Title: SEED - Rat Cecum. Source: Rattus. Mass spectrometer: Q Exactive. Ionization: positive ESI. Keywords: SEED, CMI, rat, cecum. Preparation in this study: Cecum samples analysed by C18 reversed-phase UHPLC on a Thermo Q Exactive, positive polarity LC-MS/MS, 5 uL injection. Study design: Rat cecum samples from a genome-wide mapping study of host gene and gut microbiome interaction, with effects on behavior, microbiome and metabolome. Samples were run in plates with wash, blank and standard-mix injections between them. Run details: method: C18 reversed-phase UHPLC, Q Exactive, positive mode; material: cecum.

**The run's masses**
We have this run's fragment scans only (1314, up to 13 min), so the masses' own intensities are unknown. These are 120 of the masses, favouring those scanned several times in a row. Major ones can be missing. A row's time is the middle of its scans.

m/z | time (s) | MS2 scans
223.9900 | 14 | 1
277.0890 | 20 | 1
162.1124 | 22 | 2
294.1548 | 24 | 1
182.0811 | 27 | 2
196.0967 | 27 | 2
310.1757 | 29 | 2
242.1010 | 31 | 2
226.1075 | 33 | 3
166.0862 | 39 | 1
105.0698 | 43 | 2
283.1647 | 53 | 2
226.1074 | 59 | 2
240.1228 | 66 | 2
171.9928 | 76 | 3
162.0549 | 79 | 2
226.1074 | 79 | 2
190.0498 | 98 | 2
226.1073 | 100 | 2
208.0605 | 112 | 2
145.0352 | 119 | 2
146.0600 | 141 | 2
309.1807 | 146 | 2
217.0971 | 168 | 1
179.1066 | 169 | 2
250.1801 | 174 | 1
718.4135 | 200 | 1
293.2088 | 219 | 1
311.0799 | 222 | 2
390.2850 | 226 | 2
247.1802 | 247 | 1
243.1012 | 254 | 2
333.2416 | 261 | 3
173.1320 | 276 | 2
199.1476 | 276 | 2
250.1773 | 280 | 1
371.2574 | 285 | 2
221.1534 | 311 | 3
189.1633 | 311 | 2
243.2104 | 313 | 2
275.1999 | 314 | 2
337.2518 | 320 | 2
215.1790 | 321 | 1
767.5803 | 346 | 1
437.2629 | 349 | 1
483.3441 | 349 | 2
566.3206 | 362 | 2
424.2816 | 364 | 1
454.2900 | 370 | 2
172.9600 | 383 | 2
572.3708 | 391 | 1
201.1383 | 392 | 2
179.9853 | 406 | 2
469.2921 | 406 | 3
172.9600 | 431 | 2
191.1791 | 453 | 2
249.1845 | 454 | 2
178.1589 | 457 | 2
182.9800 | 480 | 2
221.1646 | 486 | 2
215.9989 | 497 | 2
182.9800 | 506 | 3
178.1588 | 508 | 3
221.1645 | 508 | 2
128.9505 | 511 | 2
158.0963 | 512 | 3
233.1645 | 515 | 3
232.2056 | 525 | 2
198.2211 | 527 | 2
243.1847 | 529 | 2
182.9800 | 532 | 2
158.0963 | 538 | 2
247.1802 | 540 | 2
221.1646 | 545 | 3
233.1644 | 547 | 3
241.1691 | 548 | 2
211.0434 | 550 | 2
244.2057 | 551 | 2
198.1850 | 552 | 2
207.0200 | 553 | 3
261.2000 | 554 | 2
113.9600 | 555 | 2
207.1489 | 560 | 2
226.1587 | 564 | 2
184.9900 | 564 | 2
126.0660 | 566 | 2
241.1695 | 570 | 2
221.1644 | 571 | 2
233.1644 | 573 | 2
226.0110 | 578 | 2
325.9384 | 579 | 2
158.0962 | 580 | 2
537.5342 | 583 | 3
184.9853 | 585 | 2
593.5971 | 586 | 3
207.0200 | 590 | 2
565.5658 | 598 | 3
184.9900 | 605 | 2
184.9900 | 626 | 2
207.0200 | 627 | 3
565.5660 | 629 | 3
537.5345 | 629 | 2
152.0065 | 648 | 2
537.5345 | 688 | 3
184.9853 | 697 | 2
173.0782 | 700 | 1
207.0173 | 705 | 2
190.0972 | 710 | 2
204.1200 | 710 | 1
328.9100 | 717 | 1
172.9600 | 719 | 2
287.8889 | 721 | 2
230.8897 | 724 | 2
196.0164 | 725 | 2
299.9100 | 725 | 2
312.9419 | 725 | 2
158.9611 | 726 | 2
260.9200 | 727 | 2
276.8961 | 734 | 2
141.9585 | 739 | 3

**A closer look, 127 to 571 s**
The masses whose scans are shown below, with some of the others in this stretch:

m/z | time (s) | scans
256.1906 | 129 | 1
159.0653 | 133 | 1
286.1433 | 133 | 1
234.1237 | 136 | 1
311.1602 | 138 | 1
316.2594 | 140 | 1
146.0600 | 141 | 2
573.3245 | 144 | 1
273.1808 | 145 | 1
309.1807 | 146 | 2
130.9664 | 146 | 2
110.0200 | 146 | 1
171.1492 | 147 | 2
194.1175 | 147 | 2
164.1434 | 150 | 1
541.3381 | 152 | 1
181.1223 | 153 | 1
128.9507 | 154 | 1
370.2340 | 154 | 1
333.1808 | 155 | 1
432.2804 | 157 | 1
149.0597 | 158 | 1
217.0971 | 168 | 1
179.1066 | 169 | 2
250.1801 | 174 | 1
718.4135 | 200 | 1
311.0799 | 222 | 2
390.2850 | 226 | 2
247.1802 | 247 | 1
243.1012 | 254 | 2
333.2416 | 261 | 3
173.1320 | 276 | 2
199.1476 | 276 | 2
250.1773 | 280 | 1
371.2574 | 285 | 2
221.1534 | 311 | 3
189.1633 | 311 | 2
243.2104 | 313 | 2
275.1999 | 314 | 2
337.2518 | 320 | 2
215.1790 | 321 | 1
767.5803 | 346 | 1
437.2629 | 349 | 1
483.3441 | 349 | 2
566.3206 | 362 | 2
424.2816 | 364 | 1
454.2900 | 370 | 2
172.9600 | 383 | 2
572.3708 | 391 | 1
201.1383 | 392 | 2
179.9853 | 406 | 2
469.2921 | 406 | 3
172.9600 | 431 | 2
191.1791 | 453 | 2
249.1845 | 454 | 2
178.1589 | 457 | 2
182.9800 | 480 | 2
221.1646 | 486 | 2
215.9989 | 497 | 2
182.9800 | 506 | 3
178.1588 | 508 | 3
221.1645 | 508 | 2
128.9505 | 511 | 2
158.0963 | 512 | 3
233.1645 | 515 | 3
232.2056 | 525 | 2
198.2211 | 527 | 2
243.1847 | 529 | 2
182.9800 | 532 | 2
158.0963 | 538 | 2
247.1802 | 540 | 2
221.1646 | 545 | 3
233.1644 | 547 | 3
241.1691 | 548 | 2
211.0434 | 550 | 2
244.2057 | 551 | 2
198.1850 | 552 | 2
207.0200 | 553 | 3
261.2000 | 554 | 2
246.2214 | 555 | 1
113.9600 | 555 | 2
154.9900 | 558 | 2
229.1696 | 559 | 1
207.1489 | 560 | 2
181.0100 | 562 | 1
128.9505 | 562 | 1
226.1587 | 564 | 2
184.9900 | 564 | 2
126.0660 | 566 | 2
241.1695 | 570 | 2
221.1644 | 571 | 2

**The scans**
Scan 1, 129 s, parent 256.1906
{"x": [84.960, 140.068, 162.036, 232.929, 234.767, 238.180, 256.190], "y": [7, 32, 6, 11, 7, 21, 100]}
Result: Ion formula C14H26NO3+; adduct and structure open. This scan alone may not settle the call.

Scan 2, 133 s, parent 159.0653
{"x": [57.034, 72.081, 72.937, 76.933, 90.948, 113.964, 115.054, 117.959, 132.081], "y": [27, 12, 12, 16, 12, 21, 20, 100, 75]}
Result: Tentative composition C7H11O4+. This scan alone may not settle the call. Much of the strong signal is not assigned to this ion.

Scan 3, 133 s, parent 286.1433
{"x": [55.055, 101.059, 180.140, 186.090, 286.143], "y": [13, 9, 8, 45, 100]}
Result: Ion formula C17H20NO3+; adduct and structure open. This scan alone may not settle the call.

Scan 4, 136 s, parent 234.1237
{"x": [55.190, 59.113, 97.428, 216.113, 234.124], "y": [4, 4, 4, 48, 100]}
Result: Ion C12H16N3O2+, likely [M+H]+ of C12H15N3O2; structure open. This scan alone may not settle the call.
Annotated peaks: 216.113: C12H14N3O+ (loss of H2O); 234.124: C12H16N3O2+ (precursor)

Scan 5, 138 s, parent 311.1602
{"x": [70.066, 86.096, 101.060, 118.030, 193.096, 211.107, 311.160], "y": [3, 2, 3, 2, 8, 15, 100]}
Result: Tentative composition C15H23N2O5+. This scan alone may not settle the call.
Annotated peaks: 70.066: C4H8N+; 86.096: C5H12N+; 101.060: C5H9O2+; 193.096: C10H13N2O2+; 211.107: C10H15N2O3+; 311.160: C15H23N2O5+ (precursor)

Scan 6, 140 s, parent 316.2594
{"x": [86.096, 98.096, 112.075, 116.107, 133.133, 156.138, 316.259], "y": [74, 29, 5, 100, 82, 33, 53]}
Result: Ranked ion formulas (unconfirmed): C16H34N3O3+, score 0.75. The first would be C16H33N3O3 as [M+H]+. Under C16H34N3O3+: fragments: 156.138 C9H18NO+, 133.133 C6H17N2O+, 116.107 C6H14NO+, 112.075 C6H10NO+, 98.096 C6H12N+, 86.096 C5H12N+.

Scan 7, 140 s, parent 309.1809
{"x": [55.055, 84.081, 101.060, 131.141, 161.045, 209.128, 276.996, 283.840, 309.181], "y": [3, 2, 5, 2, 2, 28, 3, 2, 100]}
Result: Tentative composition C16H25N2O4+.
Annotated peaks: 55.055: C4H7+; 84.081: C5H10N+; 101.060: C5H9O2+; 209.128: C11H17N2O2+; 309.181: C16H25N2O4+ (precursor)

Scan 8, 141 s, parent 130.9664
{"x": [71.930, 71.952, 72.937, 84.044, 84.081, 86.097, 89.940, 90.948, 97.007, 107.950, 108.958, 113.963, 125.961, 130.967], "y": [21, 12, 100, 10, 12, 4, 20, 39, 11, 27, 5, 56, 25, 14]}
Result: Reads as inorganic or metal-containing ion.

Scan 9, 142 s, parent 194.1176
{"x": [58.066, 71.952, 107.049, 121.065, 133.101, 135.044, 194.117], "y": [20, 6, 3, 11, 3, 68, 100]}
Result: Tentatively (4-carboxyphenyl)methyl-trimethylazanium, C[N+](C)(C)Cc1ccc(C(=O)O)cc1 (C11H16NO2, [M]+).
Annotated peaks: 58.066: C3H8N+; 107.049: C7H7O+ (loss of C4H9NO); 121.065: C8H9O+ (loss of C3H7NO); 133.101: C10H13+ (loss of CH3NO2); 135.044: C8H7O2+ (loss of C3H9N); 194.117: C11H16NO2+ (precursor)
Chance of each structure for C11H16NO2 [M]+: (4-carboxyphenyl)methyl-trimethylazanium, C[N+](C)(C)Cc1ccc(C(=O)O)cc1, p=56%; (3-carboxyphenyl)methyl-trimethylazanium, C[N+](C)(C)Cc1cccc(C(=O)O)c1, p=6%; something else, p=38%

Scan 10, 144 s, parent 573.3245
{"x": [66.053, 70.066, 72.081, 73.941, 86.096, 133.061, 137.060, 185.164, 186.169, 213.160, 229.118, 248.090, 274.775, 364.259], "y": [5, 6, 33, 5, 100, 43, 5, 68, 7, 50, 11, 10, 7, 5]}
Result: By mass alone: 86.096 C5H12N+, 72.081 C4H10N+, 70.066 C4H8N+. Often a marker: 86.096 (leucine or isoleucine immonium); isomers are possible.

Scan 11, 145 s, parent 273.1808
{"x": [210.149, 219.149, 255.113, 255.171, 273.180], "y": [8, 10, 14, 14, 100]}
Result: Tentative composition C13H25N2O4+. This scan alone may not settle the call.
Annotated peaks: 210.149: C12H20NO2+ (loss of CH5NO2); 219.149: C13H19N2O+ (loss of 3 H2O); 255.171: C13H23N2O3+ (loss of H2O); 273.180: C13H25N2O4+ (precursor)
Chance of each structure for C13H24N2O4 [M+H]+: 1,3-bis(2-hydroxybutyl)-5,5-dimethylimidazolidine-2,4-dione, CCC(O)CN1C(=O)N(CC(O)CC)C(C)(C)C1=O, p=14%; CCCN=C1NC2C(CC(C(C)(C)O)C(O)C2O)O1, p=3%; something else, p=83%

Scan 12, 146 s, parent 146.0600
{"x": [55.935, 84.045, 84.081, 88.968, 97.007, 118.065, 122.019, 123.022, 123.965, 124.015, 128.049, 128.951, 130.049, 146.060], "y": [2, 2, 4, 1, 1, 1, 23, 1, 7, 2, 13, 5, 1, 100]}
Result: Ion formula C9H8NO+; adduct and structure open.

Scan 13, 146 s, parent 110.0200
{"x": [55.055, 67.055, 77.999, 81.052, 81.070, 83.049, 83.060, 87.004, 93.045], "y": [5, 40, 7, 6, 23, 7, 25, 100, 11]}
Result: Reads as inorganic or metal-containing ion. This scan alone may not settle the call.

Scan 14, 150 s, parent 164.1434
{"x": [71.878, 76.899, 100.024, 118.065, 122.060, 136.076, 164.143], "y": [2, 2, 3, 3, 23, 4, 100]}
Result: Tentative composition C11H18N+. This scan alone may not settle the call.

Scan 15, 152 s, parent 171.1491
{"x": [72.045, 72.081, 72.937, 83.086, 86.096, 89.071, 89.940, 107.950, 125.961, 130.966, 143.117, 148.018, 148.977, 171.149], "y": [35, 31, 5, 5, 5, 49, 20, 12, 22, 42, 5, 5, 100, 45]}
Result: Tentative composition C9H19N2O+. Much of the strong signal is not assigned to this ion.

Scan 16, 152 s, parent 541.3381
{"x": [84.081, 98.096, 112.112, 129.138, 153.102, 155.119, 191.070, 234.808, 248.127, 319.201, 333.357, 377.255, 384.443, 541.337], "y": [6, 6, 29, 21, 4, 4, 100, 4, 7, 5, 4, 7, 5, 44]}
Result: Ion C30H45N4O5+, likely [M+H]+ of C30H44N4O5; structure open.
Annotated peaks: 84.081: C5H10N+; 98.096: C6H12N+; 112.112: C7H14N+; 129.138: C7H17N2+; 153.102: C8H13N2O+; 191.070: C11H11O3+; 248.127: C14H18NO3+; 319.201: C18H27N2O3+; 377.255: C20H33N4O3+; 541.337: C30H45N4O5+ (precursor)

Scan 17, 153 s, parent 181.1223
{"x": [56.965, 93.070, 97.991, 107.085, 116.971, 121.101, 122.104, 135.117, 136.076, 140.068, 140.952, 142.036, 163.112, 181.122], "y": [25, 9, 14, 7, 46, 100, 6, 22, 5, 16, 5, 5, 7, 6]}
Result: Ion C11H17O2+, likely [M+H]+ of C11H16O2; structure open.
Annotated peaks: 93.070: C7H9+ (loss of C4H8O2); 107.085: C8H11+ (loss of C3H6O2); 121.101: C9H13+ (loss of C2H4O2); 135.117: C10H15+ (loss of CH2O2); 163.112: C11H15O+ (loss of H2O); 181.122: C11H17O2+ (precursor)
Chance of each structure for C11H16O2 [M+H]+: Dihydroactinidiolide, CC1(C)CCCC2(C)OC(=O)C=C12, p=30%; 5,6,7a-trimethyl-3,3a,4,7-tetrahydro-1-benzofuran-2-one, CC1=C(C)CC2(C)OC(=O)CC2C1, p=8%; O=C1CC2CCCC3CCCC32O1, p=5%; 6,6,8-trimethyl-2-oxabicyclo[3.3.1]non-7-en-3-one, CC1=CC(C)(C)C2CC(=O)OC1C2, p=4%; 7-oxatricyclo[4.3.3.01,6]dodecan-8-one, O=C1CC23CCCCC2(CCC3)O1, p=3%; something else, p=50%

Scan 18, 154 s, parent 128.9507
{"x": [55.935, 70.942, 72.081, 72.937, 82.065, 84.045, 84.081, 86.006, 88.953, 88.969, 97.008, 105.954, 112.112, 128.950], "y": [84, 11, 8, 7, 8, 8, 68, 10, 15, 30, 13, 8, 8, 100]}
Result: Reads as inorganic or metal-containing ion.

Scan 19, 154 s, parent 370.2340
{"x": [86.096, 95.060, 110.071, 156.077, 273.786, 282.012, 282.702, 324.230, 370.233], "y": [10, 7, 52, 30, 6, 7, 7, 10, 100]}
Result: Tentative composition C18H32N3O5+. Likely class: Carboxylic acids and derivatives.
Annotated peaks: 86.096: C5H12N+; 95.060: C5H7N2+; 110.071: C5H8N3+; 156.077: C6H10N3O2+; 370.233: C18H32N3O5+ (precursor)

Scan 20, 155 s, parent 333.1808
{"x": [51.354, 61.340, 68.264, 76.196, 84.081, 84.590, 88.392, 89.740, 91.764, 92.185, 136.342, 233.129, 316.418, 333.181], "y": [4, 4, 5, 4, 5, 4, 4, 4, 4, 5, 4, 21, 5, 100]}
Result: Tentative composition C18H25N2O4+.

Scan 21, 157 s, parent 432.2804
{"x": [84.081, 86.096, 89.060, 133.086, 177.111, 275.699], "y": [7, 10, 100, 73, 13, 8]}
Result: [M+NH4]+ of C18H38O10, probably Nonaethylene glycol, OCCOCCOCCOCCOCCOCCOCCOCCOCCO. Likely class: Organooxygen compounds.
Annotated peaks: 89.060: C4H9O2+ (*CCOCCO); 133.086: C6H13O3+ (*CCOCCOCCO); 177.111: C8H17O4+ (*CCOCCOCCOCCO)
Chance of each structure for C18H38O10 [M+NH4]+: Nonaethylene glycol, OCCOCCOCCOCCOCCOCCOCCOCCOCCO, p=85%; something else, p=15%

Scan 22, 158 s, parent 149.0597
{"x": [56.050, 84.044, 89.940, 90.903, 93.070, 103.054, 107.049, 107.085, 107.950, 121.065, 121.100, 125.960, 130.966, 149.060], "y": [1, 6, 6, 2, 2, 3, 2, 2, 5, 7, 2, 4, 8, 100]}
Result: Tentative composition C9H9O2+. Possibly formed in the source.

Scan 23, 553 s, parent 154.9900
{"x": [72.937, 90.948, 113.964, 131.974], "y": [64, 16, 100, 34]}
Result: Reads as inorganic or metal-containing ion.

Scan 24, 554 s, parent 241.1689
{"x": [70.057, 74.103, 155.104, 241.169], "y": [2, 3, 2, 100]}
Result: Tentative composition C16H21N2+. This scan alone may not settle the call.

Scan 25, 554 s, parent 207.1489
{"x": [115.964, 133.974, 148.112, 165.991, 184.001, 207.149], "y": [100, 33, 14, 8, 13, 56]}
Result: Tentative composition C12H19N2O+. Another ion of the same compound would help confirm this.

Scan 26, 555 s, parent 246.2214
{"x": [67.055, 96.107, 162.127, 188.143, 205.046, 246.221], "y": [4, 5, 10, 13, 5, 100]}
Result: Ion C17H28N+, likely [M+H]+ of C17H27N; structure open.
Annotated peaks: 162.127: C11H16N+ (loss of C6H12); 188.143: C13H18N+ (loss of C4H10); 246.221: C17H28N+ (precursor)

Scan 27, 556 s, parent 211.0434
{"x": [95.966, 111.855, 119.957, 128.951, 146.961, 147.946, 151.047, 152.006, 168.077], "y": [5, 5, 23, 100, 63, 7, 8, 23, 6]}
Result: Reads as inorganic or metal-containing ion.

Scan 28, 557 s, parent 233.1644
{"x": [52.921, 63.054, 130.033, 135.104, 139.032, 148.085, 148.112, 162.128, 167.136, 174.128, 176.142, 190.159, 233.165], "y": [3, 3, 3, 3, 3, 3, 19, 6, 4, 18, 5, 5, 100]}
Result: Ion C14H21N2O+, likely [M+H]+ of C14H20N2O; structure open.
Annotated peaks: 135.104: C9H13N+•; 148.112: C10H14N+ (loss of C4H7NO); 162.128: C11H16N+ (loss of C3H5NO); 174.128: C12H16N+ (loss of C2H5NO); 190.159: C13H20N+ (loss of HNCO); 233.165: C14H21N2O+ (precursor)

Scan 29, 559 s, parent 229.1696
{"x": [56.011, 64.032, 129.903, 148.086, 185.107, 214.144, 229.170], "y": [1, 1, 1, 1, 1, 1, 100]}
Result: Tentative composition C15H21N2+. This scan alone may not settle the call.

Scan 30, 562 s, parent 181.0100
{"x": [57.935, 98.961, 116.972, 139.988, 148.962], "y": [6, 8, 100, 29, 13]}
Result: Reads as inorganic or metal-containing ion.

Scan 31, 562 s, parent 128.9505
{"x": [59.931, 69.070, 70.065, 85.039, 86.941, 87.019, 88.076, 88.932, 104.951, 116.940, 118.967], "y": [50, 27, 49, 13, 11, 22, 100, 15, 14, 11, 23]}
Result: Reads as inorganic or metal-containing ion. This scan alone may not settle the call.

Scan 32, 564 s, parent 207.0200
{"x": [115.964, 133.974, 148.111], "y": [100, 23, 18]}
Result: Reads as inorganic or metal-containing ion. This scan alone may not settle the call.

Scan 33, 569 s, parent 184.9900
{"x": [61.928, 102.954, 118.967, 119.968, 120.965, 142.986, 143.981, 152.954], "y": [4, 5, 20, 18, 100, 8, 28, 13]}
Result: Reads as inorganic or metal-containing ion.

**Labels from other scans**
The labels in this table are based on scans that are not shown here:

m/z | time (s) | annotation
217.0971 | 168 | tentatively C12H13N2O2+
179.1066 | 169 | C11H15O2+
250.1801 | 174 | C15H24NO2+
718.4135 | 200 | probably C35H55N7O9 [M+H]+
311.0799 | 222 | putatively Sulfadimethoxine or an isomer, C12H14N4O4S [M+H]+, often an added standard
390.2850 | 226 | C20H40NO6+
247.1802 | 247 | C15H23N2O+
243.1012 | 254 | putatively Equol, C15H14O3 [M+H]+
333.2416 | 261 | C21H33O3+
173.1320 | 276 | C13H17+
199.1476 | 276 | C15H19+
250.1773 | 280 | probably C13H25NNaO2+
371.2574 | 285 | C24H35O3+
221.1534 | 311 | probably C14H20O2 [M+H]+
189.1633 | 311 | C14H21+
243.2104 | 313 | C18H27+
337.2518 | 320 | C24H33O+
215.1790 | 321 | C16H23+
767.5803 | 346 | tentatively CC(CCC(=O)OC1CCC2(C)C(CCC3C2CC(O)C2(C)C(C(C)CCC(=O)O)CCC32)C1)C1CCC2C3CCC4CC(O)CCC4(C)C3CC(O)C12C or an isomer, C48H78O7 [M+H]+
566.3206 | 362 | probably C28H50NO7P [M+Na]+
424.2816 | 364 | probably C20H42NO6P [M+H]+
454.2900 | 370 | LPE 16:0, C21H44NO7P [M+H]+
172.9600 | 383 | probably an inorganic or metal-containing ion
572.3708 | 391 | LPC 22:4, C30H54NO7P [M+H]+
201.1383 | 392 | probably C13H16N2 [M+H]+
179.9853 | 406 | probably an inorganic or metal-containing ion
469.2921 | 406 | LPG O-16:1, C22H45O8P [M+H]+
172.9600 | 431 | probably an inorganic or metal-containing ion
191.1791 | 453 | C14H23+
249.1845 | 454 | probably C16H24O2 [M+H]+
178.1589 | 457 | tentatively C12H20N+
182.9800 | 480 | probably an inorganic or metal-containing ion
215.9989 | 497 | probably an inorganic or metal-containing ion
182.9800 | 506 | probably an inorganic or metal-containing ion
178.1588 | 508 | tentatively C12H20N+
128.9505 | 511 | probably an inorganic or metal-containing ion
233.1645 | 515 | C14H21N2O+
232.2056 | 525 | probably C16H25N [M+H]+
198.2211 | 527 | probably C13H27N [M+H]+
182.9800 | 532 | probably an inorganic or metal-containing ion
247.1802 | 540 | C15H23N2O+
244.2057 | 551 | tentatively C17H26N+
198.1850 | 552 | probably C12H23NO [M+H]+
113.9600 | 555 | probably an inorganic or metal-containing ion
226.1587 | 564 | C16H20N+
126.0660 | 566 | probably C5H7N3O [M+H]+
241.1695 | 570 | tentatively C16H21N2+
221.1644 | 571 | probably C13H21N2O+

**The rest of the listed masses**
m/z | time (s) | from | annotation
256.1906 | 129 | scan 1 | probably C14H26NO3+
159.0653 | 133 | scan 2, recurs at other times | tentatively C7H11O4+ (the spectrum may be mixed) (perhaps background, or a peak's tail)
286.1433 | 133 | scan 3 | probably C17H20NO3+
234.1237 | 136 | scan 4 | probably C12H15N3O2 [M+H]+
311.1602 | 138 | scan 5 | tentatively C15H23N2O5+
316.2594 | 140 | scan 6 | unassigned
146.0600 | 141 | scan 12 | probably C9H8NO+
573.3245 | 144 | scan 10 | unassigned
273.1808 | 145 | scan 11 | tentatively C13H25N2O4+
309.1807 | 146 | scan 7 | tentatively C16H25N2O4+
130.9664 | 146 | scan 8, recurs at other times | probably an inorganic or metal-containing ion (perhaps background, or a peak's tail)
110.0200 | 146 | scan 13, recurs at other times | probably an inorganic or metal-containing ion (perhaps background, or a peak's tail)
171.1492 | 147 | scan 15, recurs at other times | tentatively C9H19N2O+ (the spectrum may be mixed) (perhaps background, or a peak's tail)
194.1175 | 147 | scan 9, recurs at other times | tentatively (4-carboxyphenyl)methyl-trimethylazanium, C11H16NO2 [M]+, usually a lab contaminant (perhaps background, or a peak's tail)
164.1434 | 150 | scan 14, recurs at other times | tentatively C11H18N+ (perhaps background, or a peak's tail)
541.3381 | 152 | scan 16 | probably C30H44N4O5 [M+H]+
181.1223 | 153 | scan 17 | probably C11H16O2 [M+H]+
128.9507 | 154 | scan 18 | probably an inorganic or metal-containing ion
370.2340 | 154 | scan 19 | tentatively C18H32N3O5+
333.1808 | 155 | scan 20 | tentatively C18H25N2O4+
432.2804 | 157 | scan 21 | likely Nonaethylene glycol, C18H38O10 [M+NH4]+, usually a lab contaminant
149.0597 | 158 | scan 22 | tentatively C9H9O2+
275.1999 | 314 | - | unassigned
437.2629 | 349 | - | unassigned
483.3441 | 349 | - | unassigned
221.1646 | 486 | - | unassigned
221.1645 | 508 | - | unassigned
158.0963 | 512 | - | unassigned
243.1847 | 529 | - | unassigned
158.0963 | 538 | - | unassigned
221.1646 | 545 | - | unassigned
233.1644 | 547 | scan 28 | probably C14H20N2O [M+H]+
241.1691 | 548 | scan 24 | tentatively C16H21N2+
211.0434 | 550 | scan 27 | probably an inorganic or metal-containing ion
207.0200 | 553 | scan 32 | probably an inorganic or metal-containing ion
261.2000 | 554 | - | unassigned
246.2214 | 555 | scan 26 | probably C17H27N [M+H]+
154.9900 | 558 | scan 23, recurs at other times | probably an inorganic or metal-containing ion (perhaps background, or a peak's tail)
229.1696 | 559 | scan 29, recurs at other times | tentatively C15H21N2+ (perhaps background, or a peak's tail)
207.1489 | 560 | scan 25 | tentatively C12H19N2O+
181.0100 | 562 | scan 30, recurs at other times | probably an inorganic or metal-containing ion (perhaps background, or a peak's tail)
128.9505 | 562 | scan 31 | probably an inorganic or metal-containing ion
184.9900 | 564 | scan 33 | probably an inorganic or metal-containing ion